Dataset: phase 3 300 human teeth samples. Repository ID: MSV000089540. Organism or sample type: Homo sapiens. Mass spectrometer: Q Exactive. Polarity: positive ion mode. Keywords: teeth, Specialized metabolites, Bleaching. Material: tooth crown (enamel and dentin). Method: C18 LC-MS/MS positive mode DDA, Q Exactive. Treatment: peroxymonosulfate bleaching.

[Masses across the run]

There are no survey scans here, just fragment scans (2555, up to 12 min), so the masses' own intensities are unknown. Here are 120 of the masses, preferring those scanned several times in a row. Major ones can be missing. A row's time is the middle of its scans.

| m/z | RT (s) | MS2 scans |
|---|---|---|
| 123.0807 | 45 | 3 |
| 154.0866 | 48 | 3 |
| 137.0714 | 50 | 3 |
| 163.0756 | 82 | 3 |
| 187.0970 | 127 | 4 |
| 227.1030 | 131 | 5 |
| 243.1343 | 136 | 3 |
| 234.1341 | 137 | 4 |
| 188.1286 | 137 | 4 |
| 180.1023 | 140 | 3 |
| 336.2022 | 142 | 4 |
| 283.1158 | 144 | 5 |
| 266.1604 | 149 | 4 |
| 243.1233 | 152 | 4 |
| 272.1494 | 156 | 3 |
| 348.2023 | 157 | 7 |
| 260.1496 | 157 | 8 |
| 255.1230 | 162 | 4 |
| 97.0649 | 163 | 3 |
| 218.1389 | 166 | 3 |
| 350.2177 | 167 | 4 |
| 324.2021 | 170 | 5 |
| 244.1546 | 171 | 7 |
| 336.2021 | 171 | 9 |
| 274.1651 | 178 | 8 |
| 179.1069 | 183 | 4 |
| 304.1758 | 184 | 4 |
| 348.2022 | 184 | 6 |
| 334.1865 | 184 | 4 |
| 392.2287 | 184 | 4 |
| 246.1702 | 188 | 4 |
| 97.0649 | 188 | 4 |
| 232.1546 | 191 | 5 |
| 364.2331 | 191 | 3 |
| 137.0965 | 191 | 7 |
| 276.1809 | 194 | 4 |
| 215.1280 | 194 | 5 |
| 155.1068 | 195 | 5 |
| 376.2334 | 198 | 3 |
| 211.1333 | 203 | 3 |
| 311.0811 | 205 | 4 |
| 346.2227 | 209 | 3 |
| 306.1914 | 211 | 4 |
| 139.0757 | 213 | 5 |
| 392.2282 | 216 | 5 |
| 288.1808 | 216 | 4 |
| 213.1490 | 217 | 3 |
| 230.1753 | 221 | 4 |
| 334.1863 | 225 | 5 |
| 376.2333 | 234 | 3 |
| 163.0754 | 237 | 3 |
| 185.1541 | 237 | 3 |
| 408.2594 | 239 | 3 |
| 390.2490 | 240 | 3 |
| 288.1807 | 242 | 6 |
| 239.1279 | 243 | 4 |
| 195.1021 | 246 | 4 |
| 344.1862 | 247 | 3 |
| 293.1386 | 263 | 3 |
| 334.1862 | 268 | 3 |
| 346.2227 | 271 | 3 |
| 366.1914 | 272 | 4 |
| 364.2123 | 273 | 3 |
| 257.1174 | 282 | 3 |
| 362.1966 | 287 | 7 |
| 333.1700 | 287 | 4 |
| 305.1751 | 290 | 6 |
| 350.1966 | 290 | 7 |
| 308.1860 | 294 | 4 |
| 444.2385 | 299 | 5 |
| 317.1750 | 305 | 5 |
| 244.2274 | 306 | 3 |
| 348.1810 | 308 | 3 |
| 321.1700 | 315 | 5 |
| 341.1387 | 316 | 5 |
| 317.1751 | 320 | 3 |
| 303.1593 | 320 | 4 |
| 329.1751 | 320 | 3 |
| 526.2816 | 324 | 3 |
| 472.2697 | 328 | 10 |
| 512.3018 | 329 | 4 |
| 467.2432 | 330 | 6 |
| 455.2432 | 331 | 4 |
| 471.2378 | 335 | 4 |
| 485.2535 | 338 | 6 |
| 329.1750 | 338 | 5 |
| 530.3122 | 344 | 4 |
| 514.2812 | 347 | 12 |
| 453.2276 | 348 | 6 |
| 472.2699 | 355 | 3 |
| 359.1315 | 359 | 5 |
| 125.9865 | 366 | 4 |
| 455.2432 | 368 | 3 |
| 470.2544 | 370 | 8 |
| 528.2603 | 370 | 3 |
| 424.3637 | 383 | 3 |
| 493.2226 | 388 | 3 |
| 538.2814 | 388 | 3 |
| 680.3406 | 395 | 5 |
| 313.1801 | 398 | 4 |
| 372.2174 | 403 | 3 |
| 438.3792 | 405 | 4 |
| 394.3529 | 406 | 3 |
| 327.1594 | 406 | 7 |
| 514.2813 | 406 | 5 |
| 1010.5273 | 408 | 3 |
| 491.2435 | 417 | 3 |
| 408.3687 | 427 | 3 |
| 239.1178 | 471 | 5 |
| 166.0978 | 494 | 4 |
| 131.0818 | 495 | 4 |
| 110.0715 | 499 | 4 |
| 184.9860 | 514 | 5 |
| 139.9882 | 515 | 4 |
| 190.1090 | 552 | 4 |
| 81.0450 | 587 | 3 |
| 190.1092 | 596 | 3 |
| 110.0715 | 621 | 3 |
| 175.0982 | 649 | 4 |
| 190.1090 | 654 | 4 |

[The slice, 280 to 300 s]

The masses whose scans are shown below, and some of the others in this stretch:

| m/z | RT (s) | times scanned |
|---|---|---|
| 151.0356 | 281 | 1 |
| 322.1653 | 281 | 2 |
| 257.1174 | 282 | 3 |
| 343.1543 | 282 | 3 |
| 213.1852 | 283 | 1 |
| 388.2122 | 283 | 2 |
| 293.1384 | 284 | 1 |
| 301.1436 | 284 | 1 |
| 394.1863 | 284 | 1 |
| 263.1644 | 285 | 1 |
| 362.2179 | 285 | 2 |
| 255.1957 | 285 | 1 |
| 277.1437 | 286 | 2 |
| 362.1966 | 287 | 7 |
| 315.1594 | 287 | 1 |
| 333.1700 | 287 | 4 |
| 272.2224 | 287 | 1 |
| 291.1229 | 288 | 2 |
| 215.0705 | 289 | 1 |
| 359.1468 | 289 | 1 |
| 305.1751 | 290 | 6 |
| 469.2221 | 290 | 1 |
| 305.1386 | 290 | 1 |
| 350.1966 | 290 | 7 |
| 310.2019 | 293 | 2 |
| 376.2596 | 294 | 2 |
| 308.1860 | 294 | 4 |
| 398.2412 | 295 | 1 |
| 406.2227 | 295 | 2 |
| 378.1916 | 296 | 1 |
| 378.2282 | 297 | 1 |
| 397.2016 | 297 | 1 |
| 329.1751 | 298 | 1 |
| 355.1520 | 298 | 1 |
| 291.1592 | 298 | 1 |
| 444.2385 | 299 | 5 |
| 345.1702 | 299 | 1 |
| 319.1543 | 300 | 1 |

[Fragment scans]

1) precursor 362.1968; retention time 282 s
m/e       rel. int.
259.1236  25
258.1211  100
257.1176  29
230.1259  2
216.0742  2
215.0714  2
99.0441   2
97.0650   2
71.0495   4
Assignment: Composition C20H28NO5+; not identified further. A better scan would help confirm this. Some main peaks are unassigned, so the spectrum may be mixed.

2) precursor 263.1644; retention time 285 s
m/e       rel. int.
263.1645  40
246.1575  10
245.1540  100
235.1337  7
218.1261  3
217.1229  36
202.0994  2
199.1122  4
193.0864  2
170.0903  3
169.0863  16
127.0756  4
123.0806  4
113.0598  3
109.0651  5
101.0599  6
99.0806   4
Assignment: Composition C16H23O3+; not identified further. Confidence 0.99.
Peak formulas, by exact mass:
  263.1645 C16H23O3+ precursor
  245.1540 C16H21O2+ (loss of H2O)
  235.1337 C14H19O3+ (loss of C2H4)
  217.1229 C14H17O2+ (loss of C2H6O)
  199.1122 C14H15O+
  169.0863 C9H13O3+ (loss of C7H10)
  127.0756 C7H11O2+ (loss of C9H12O)
  109.0651 C7H9O+ (loss of C9H14O2)
  101.0599 C5H9O2+ (loss of C11H14O)
  99.0806 C6H11O+ (loss of C10H12O2)

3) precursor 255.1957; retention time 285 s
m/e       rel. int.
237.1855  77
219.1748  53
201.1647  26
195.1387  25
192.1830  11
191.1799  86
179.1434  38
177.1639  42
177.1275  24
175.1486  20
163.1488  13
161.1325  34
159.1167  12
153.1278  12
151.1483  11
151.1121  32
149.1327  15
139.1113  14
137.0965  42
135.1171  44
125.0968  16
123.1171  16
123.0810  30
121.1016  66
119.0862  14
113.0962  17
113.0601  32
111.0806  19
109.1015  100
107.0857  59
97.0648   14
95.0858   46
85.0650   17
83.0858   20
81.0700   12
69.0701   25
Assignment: Composition C15H27O3+; not identified further. Confidence 1.00.
Peak formulas, by exact mass:
  237.1855 C15H25O2+ (loss of H2O)
  219.1748 C15H23O+ (loss of 2 H2O)
  201.1647 C15H21+ (loss of 3 H2O)
  195.1387 C12H19O2+ (loss of C3H8O)
  191.1799 C14H23+ (loss of CH2O2 + H2O)
  179.1434 C12H19O+ (loss of C3H8O2)
  177.1639 C13H21+ (loss of C2H6O3)
  177.1275 C12H17O+
  175.1486 C13H19+
  163.1488 C12H19+ (loss of C3H8O3)
  161.1325 C12H17+
  159.1167 C12H15+
  153.1278 C10H17O+ (loss of C5H10O2)
  151.1483 C11H19+ (loss of C4H8O3)
  151.1121 C10H15O+ (loss of C5H12O2)
  149.1327 C11H17+ (loss of C4H10O3)
  139.1113 C9H15O+ (loss of C6H12O2)
  137.0965 C9H13O+ (loss of C6H14O2)
  135.1171 C10H15+ (loss of C5H12O3)
  125.0968 C8H13O+ (loss of C7H14O2)
  123.1171 C9H15+ (loss of C6H12O3)
  121.1016 C9H13+ (loss of C6H14O3)
  119.0862 C9H11+
  113.0962 C7H13O+ (loss of C8H14O2)
  113.0601 C6H9O2+ (loss of C9H18O)
  111.0806 C7H11O+ (loss of C8H16O2)
  109.1015 C8H13+ (loss of C7H14O3)
  107.0857 C8H11+ (loss of C7H16O3)
  97.0648 C6H9O+ (loss of C9H18O2)
  95.0858 C7H11+ (loss of C8H16O3)
  85.0650 C5H9O+ (loss of C10H18O2)
  83.0858 C6H11+ (loss of C9H16O3)
  81.0700 C6H9+ (loss of C9H18O3)
  69.0701 C5H9+ (loss of C10H18O3)

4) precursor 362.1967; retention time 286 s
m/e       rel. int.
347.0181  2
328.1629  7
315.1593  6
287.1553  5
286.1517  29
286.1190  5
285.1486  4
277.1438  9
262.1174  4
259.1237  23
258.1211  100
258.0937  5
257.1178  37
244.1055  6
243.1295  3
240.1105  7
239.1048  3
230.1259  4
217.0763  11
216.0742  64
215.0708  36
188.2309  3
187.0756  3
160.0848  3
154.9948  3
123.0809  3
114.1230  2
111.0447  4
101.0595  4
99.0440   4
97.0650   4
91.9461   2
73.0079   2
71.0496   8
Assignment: Composition C20H28NO5+; not identified further. A better scan would help confirm this. Some main peaks are unassigned, so the spectrum may be mixed.

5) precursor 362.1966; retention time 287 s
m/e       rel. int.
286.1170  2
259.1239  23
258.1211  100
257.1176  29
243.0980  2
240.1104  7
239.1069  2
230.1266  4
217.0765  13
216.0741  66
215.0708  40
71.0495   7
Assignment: Composition C20H28NO5+; not identified further. A better scan would help confirm this. Some main peaks are unassigned, so the spectrum may be mixed.

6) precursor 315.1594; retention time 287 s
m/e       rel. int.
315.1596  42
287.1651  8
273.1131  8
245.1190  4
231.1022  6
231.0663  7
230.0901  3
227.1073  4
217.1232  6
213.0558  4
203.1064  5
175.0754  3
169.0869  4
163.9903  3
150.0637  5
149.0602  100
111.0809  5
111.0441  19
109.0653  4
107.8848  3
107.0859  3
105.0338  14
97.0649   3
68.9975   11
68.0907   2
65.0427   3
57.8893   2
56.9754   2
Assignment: C19H23O4+; most likely C19H22O4 as [M+H]+. No structure assigned. Confidence 0.84.
Peak formulas, by exact mass:
  315.1596 C19H23O4+ precursor
  287.1651 C18H23O3+ (loss of CO)
  273.1131 C16H17O4+ (loss of C3H6)
  245.1190 C15H17O3+ (loss of C4H6O)
  231.1022 C14H15O3+ (loss of C5H8O)
  231.0663 C13H11O4+ (loss of C6H12)
  217.1232 C14H17O2+ (loss of C5H6O2)
  203.1064 C13H15O2+ (loss of C6H8O2)
  169.0869 C9H13O3+ (loss of C10H10O)
  149.0602 C9H9O2+ (loss of C10H14O2)
  111.0809 C7H11O+
  111.0441 C6H7O2+
  109.0653 C7H9O+
  105.0338 C7H5O+
  68.9975 C3HO2+

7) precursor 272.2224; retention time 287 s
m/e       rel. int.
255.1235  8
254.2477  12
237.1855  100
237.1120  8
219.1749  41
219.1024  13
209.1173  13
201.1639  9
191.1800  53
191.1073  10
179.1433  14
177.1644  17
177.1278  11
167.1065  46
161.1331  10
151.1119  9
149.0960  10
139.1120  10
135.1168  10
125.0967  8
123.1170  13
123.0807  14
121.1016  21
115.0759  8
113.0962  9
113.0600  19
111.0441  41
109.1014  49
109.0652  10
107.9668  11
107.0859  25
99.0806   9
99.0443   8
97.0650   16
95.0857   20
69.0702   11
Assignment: C15H30NO3+; most likely C15H26O3 as [M+NH4]+. No structure assigned. Confidence 0.94.
Peak formulas, by exact mass:
  237.1855 C15H25O2+ (loss of H2O + NH3)
  219.1749 C15H23O+ (loss of 2 H2O + NH3)
  201.1639 C15H21+
  191.1800 C14H23+
  179.1433 C12H19O+
  177.1644 C13H21+
  177.1278 C12H17O+
  161.1331 C12H17+
  149.0960 C10H13O+
  139.1120 C9H15O+ (loss of C6H15NO2)
  135.1168 C10H15+
  125.0967 C8H13O+ (loss of C7H17NO2)
  123.1170 C9H15+ (loss of C6H15NO3)
  121.1016 C9H13+
  115.0759 C6H11O2+ (loss of C9H19NO)
  113.0962 C7H13O+ (loss of C8H17NO2)
  113.0600 C6H9O2+ (loss of C9H21NO)
  111.0441 C6H7O2+
  109.1014 C8H13+ (loss of C7H17NO3)
  109.0652 C7H9O+
  107.0859 C8H11+
  99.0806 C6H11O+ (loss of C9H19NO2)
  99.0443 C5H7O2+ (loss of C10H23NO)
  97.0650 C6H9O+ (loss of C9H21NO2)
  95.0857 C7H11+ (loss of C8H19NO3)
  69.0702 C5H9+

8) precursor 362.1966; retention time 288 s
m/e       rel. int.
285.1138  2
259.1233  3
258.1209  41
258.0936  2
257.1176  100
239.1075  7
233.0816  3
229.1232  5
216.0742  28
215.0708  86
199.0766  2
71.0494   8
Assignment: C20H28NO5+; most likely C20H24O5 as [M+NH4]+. No structure assigned. Confidence 0.85.
Peak formulas, by exact mass:
  257.1176 C16H17O3+ (loss of C4H11NO2)
  229.1232 C15H17O2+ (loss of C5H11NO3)
  215.0708 C13H11O3+ (loss of C7H17NO2)
  71.0494 C4H7O+
Ranked candidates for C20H24O5 [M+NH4]+:
  CC(C)=CCC(OC(=O)C(C)C)c1coc(-c2cc(O)ccc2O)c1 0.10
  other 0.90

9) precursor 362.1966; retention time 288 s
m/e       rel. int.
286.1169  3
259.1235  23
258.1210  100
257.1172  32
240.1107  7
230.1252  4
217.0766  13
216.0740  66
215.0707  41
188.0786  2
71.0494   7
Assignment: Composition C20H28NO5+; not identified further. A better scan would help confirm this. Some main peaks are unassigned, so the spectrum may be mixed.

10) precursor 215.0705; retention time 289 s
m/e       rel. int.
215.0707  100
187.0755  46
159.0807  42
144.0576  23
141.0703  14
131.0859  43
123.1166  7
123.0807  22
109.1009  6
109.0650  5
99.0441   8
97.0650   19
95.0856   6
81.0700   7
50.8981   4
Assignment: Composition C13H11O3+; not identified further. Confidence 1.00.
Peak formulas, by exact mass:
  215.0707 C13H11O3+ precursor
  187.0755 C12H11O2+ (loss of CO)
  159.0807 C11H11O+ (loss of C2O2)
  144.0576 C10H8O+•
  141.0703 C11H9+ (loss of C2H2O3)
  131.0859 C10H11+ (loss of C3O3)
  99.0441 C5H7O2+ (loss of C8H4O)

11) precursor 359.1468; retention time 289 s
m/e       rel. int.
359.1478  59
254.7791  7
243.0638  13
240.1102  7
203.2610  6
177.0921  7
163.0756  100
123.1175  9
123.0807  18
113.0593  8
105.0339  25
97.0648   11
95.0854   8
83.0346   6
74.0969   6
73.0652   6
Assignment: Best ion formula, uncertain: C18H24NaO6+. This ion alone may not settle the call. Confidence 0.80.
Peak formulas, by exact mass:
  359.1478 C18H24NaO6+ precursor
  243.0638 C12H12NaO4+ (loss of C6H12O2)
  177.0921 C11H13O2+ (loss of C7H11NaO4)
  163.0756 C10H11O2+ (loss of C8H13NaO4)
  123.1175 C9H15+
  113.0593 C6H9O2+
  105.0339 C7H5O+
  97.0648 C6H9O+
  95.0854 C7H11+
  73.0652 C4H9O+

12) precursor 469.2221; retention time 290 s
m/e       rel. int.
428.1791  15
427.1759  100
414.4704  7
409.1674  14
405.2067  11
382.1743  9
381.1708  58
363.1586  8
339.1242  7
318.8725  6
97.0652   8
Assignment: Neutral losses: C3H6 to 427.1759, CH2O2 + H2O to 405.2067. Formula candidates: C27H33O7+, score 0.83. Assuming C27H33O7+: peaks explained: 427.1759 C24H27O7+, 409.1674 C24H25O6+, 405.2067 C26H29O4+, 381.1708 C23H25O5+, 363.1586 C23H23O4+, 339.1242 C20H19O5+, 97.0652 C6H9O+.

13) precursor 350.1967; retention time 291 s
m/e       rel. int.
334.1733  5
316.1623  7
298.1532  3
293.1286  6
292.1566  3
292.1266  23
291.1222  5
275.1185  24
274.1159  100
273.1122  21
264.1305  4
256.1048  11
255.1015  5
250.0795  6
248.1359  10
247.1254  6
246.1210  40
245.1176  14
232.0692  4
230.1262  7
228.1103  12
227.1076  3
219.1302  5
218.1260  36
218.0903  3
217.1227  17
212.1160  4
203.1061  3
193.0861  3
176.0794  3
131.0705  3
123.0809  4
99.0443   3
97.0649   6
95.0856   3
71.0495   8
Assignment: Best ion formula, uncertain: C19H28NO5+. Some main peaks are unassigned, so the spectrum may be mixed.

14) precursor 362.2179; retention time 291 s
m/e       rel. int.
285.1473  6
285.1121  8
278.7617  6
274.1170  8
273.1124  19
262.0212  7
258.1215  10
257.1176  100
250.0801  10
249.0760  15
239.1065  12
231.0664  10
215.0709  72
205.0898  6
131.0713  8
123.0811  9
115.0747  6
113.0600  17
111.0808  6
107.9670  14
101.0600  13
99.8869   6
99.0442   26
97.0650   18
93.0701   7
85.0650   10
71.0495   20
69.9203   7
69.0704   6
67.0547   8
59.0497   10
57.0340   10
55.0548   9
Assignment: Composition C17H32NO7+; not identified further. A better scan would help confirm this. Some main peaks are unassigned, so the spectrum may be mixed.

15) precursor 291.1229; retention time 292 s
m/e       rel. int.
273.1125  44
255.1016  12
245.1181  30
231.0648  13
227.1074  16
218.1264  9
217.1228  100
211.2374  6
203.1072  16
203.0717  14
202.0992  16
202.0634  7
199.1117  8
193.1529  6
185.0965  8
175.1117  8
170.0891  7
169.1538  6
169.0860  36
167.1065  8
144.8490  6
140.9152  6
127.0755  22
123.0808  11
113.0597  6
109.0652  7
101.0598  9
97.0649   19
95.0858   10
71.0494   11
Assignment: Composition C16H19O5+; not identified further. Confidence 1.00.
Peak formulas, by exact mass:
  273.1125 C16H17O4+ (loss of H2O)
  255.1016 C16H15O3+ (loss of 2 H2O)
  245.1181 C15H17O3+ (loss of CH2O2)
  231.0648 C13H11O4+ (loss of C3H8O)
  227.1074 C15H15O2+ (loss of CH2O2 + H2O)
  217.1228 C14H17O2+ (loss of C2H2O3)
  203.1072 C13H15O2+ (loss of C3H4O3)
  203.0717 C12H11O3+ (loss of C4H8O2)
  202.0992 C13H14O2+•
  199.1117 C14H15O+ (loss of C2H4O4)
  185.0965 C13H13O+ (loss of C3H6O4)
  175.1117 C12H15O+ (loss of C4H4O4)
  169.0860 C9H13O3+ (loss of C7H6O2)
  167.1065 C10H15O2+ (loss of C6H4O3)
  127.0755 C7H11O2+ (loss of C9H8O3)
  113.0597 C6H9O2+ (loss of C10H10O3)
  109.0652 C7H9O+ (loss of C9H10O4)
  101.0598 C5H9O2+ (loss of C11H10O3)
  97.0649 C6H9O+ (loss of C10H10O4)
  95.0858 C7H11+ (loss of C9H8O5)
  71.0494 C4H7O+

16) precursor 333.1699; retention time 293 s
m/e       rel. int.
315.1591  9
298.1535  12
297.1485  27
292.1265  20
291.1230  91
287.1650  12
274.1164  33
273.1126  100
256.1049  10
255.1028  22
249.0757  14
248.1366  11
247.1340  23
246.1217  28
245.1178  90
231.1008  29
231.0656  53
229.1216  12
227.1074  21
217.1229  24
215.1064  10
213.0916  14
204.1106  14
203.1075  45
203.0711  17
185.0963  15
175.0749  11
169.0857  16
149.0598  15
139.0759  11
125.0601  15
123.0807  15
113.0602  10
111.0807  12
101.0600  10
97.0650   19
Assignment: Composition C19H25O5+; not identified further. Confidence 1.00.
Peak formulas, by exact mass:
  315.1591 C19H23O4+ (loss of H2O)
  297.1485 C19H21O3+ (loss of 2 H2O)
  291.1230 C16H19O5+ (loss of C3H6)
  287.1650 C18H23O3+ (loss of CH2O2)
  273.1126 C16H17O4+ (loss of C3H8O)
  255.1028 C16H15O3+
  249.0757 C13H13O5+ (loss of C6H12)
  247.1340 C15H19O3+ (loss of C4H6O2)
  245.1178 C15H17O3+ (loss of C4H8O2)
  231.0656 C13H11O4+ (loss of C6H14O)
  227.1074 C15H15O2+ (loss of C4H10O3)
  217.1229 C14H17O2+ (loss of C5H8O3)
  215.1064 C14H15O2+ (loss of C5H10O3)
  213.0916 C14H13O2+ (loss of C5H12O3)
  203.1075 C13H15O2+ (loss of C6H10O3)
  203.0711 C12H11O3+ (loss of C7H14O2)
  185.0963 C13H13O+ (loss of C6H12O4)
  175.0749 C11H11O2+ (loss of C8H14O3)
  169.0857 C9H13O3+ (loss of C10H12O2)
  149.0598 C9H9O2+ (loss of C10H16O3)
  139.0759 C8H11O2+ (loss of C11H14O3)
  125.0601 C7H9O2+
  113.0602 C6H9O2+
  111.0807 C7H11O+
  101.0600 C5H9O2+
  97.0650 C6H9O+

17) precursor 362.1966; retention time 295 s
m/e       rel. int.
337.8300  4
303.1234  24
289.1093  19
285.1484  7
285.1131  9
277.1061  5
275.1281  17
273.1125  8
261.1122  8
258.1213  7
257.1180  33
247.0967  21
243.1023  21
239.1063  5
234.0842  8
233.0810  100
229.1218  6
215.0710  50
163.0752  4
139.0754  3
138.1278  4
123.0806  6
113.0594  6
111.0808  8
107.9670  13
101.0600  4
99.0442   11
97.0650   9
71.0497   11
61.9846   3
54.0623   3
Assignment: Best ion formula, uncertain: C20H28NO5+. Confidence 0.71.
Peak formulas, by exact mass:
  303.1234 C17H19O5+ (loss of C3H9N)
  285.1484 C18H21O3+ (loss of C2H7NO2)
  285.1131 C17H17O4+
  275.1281 C16H19O4+ (loss of C4H9NO)
  273.1125 C16H17O4+ (loss of C4H11NO)
  261.1122 C15H17O4+ (loss of C5H11NO)
  257.1180 C16H17O3+ (loss of C4H11NO2)
  247.0967 C14H15O4+ (loss of C6H13NO)
  243.1023 C15H15O3+ (loss of C5H13NO2)
  233.0810 C13H13O4+ (loss of C7H15NO)
  229.1218 C15H17O2+ (loss of C5H11NO3)
  215.0710 C13H11O3+ (loss of C7H17NO2)
  163.0752 C10H11O2+ (loss of C10H17NO3)
  113.0594 C6H9O2+
  111.0808 C7H11O+
  99.0442 C5H7O2+
  97.0650 C6H9O+
  71.0497 C4H7O+

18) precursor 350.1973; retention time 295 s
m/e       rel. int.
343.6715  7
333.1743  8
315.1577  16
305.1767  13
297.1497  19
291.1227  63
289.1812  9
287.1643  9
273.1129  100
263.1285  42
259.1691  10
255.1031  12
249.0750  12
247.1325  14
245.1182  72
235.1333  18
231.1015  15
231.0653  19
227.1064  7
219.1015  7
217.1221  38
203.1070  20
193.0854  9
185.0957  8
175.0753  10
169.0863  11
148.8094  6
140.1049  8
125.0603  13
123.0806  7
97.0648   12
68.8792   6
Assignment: C19H28NO5+; most likely C19H24O5 as [M+NH4]+. No structure assigned. Confidence 0.83.
Peak formulas, by exact mass:
  305.1767 C18H25O4+ (loss of CH3NO)
  297.1497 C19H21O3+ (loss of 2 H2O + NH3)
  291.1227 C16H19O5+ (loss of C3H9N)
  289.1812 C18H25O3+ (loss of CH3NO2)
  287.1643 C18H23O3+ (loss of CH5NO2)
  273.1129 C16H17O4+
  263.1285 C15H19O4+ (loss of C4H9NO)
  259.1691 C17H23O2+ (loss of C2H5NO3)
  255.1031 C16H15O3+
  247.1325 C15H19O3+ (loss of C4H9NO2)
  245.1182 C15H17O3+ (loss of C4H11NO2)
  235.1333 C14H19O3+ (loss of C5H9NO2)
  231.1015 C14H15O3+ (loss of C5H13NO2)
  219.1015 C13H15O3+ (loss of C6H13NO2)
  217.1221 C14H17O2+ (loss of C5H11NO3)
  203.1070 C13H15O2+ (loss of C6H13NO3)
  185.0957 C13H13O+ (loss of C6H15NO4)
  175.0753 C11H11O2+ (loss of C8H17NO3)
  169.0863 C9H13O3+ (loss of C10H15NO2)
  125.0603 C7H9O2+
  97.0648 C6H9O+

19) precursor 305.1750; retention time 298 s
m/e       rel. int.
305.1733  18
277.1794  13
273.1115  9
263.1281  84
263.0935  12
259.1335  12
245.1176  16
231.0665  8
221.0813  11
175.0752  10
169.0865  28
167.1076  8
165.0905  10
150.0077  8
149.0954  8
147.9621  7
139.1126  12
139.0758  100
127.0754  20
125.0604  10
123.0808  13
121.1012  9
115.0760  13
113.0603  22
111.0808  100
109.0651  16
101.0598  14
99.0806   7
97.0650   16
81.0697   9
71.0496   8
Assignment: Best ion formula, uncertain: C18H25O4+. Confidence 0.88.
Peak formulas, by exact mass:
  305.1733 C18H25O4+ precursor
  277.1794 C17H25O3+ (loss of CO)
  263.1281 C15H19O4+ (loss of C3H6)
  259.1335 C16H19O3+ (loss of C2H6O)
  245.1176 C15H17O3+ (loss of C3H8O)
  221.0813 C12H13O4+ (loss of C6H12)
  175.0752 C11H11O2+ (loss of C7H14O2)
  169.0865 C9H13O3+ (loss of C9H12O)
  167.1076 C10H15O2+ (loss of C8H10O2)
  165.0905 C10H13O2+ (loss of C8H12O2)
  139.1126 C9H15O+ (loss of C9H10O3)
  139.0758 C8H11O2+ (loss of C10H14O2)
  127.0754 C7H11O2+ (loss of C11H14O2)
  125.0604 C7H9O2+ (loss of C11H16O2)
  121.1012 C9H13+ (loss of C9H12O4)
  115.0760 C6H11O2+ (loss of C12H14O2)
  113.0603 C6H9O2+ (loss of C12H16O2)
  111.0808 C7H11O+ (loss of C11H14O3)
  109.0651 C7H9O+ (loss of C11H16O3)
  101.0598 C5H9O2+
  99.0806 C6H11O+
  97.0650 C6H9O+
  81.0697 C6H9+
  71.0496 C4H7O+

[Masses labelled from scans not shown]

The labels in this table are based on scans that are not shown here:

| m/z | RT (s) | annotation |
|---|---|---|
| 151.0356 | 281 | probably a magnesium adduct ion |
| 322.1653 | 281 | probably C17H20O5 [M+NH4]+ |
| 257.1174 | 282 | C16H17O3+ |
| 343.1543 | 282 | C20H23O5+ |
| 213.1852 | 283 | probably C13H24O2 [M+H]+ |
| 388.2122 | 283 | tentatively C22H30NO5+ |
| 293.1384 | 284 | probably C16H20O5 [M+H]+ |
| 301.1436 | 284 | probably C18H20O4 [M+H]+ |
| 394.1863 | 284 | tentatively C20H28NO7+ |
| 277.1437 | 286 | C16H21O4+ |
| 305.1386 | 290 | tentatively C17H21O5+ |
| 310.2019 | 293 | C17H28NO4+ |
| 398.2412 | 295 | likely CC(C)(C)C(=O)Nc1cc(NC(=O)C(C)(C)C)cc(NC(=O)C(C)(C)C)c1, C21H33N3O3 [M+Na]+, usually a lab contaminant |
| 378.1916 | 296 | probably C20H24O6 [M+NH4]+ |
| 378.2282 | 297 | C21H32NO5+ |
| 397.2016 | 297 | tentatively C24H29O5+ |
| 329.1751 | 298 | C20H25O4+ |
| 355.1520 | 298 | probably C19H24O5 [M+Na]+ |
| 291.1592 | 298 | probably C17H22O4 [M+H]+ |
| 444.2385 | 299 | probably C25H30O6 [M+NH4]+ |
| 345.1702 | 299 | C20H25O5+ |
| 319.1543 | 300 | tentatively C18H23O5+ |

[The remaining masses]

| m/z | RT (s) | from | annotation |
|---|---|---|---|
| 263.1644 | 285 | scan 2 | C16H23O3+ |
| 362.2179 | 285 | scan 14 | probably C17H32NO7+ (the spectrum may be mixed) |
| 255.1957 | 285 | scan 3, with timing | probably [M+H]+ of the molecule that gives 272.2224 (C15H26O3) |
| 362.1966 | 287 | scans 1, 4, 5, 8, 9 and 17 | probably C20H24O5 [M+NH4]+ |
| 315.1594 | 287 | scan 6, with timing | probably [M+H-H2O]+ of the molecule that gives 350.1966 (C19H24O5) |
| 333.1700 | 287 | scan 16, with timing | probably [M+H]+ of the molecule that gives 350.1966 (C19H24O5) |
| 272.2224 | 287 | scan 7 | probably C15H26O3 [M+NH4]+ |
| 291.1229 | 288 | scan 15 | C16H19O5+ |
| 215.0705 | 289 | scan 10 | C13H11O3+ |
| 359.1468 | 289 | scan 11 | tentatively C18H24NaO6+ |
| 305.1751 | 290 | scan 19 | tentatively C18H25O4+ |
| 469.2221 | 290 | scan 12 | unassigned |
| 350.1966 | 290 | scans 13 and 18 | probably C19H24O5 [M+NH4]+ |
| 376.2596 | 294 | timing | probably [M+H]+ of the molecule that gives 398.2412 (C21H33N3O3), usually a lab contaminant |
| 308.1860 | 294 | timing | probably [M+NH4]+ of the molecule that gives 291.1592 (C17H22O4) |
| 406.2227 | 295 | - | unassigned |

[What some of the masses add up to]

- At 287 s, 2 masses probably come from one molecule, C15H26O3: 272.2224 [M+NH4]+ and 255.1957 [M+H]+.
- At 290 s, 3 masses probably come from one molecule, C19H24O5: 350.1966 [M+NH4]+, 333.1700 [M+H]+ and 315.1594 [M+H-H2O]+.
- At 295 s, 2 masses probably come from one molecule, likely CC(C)(C)C(=O)Nc1cc(NC(=O)C(C)(C)C)cc(NC(=O)C(C)(C)C)c1 (C21H33N3O3), usually a lab contaminant: 398.2412 [M+Na]+ and 376.2596 [M+H]+.
- At 298 s, 2 masses probably come from one molecule, C17H22O4: 291.1592 [M+H]+ and 308.1860 [M+NH4]+.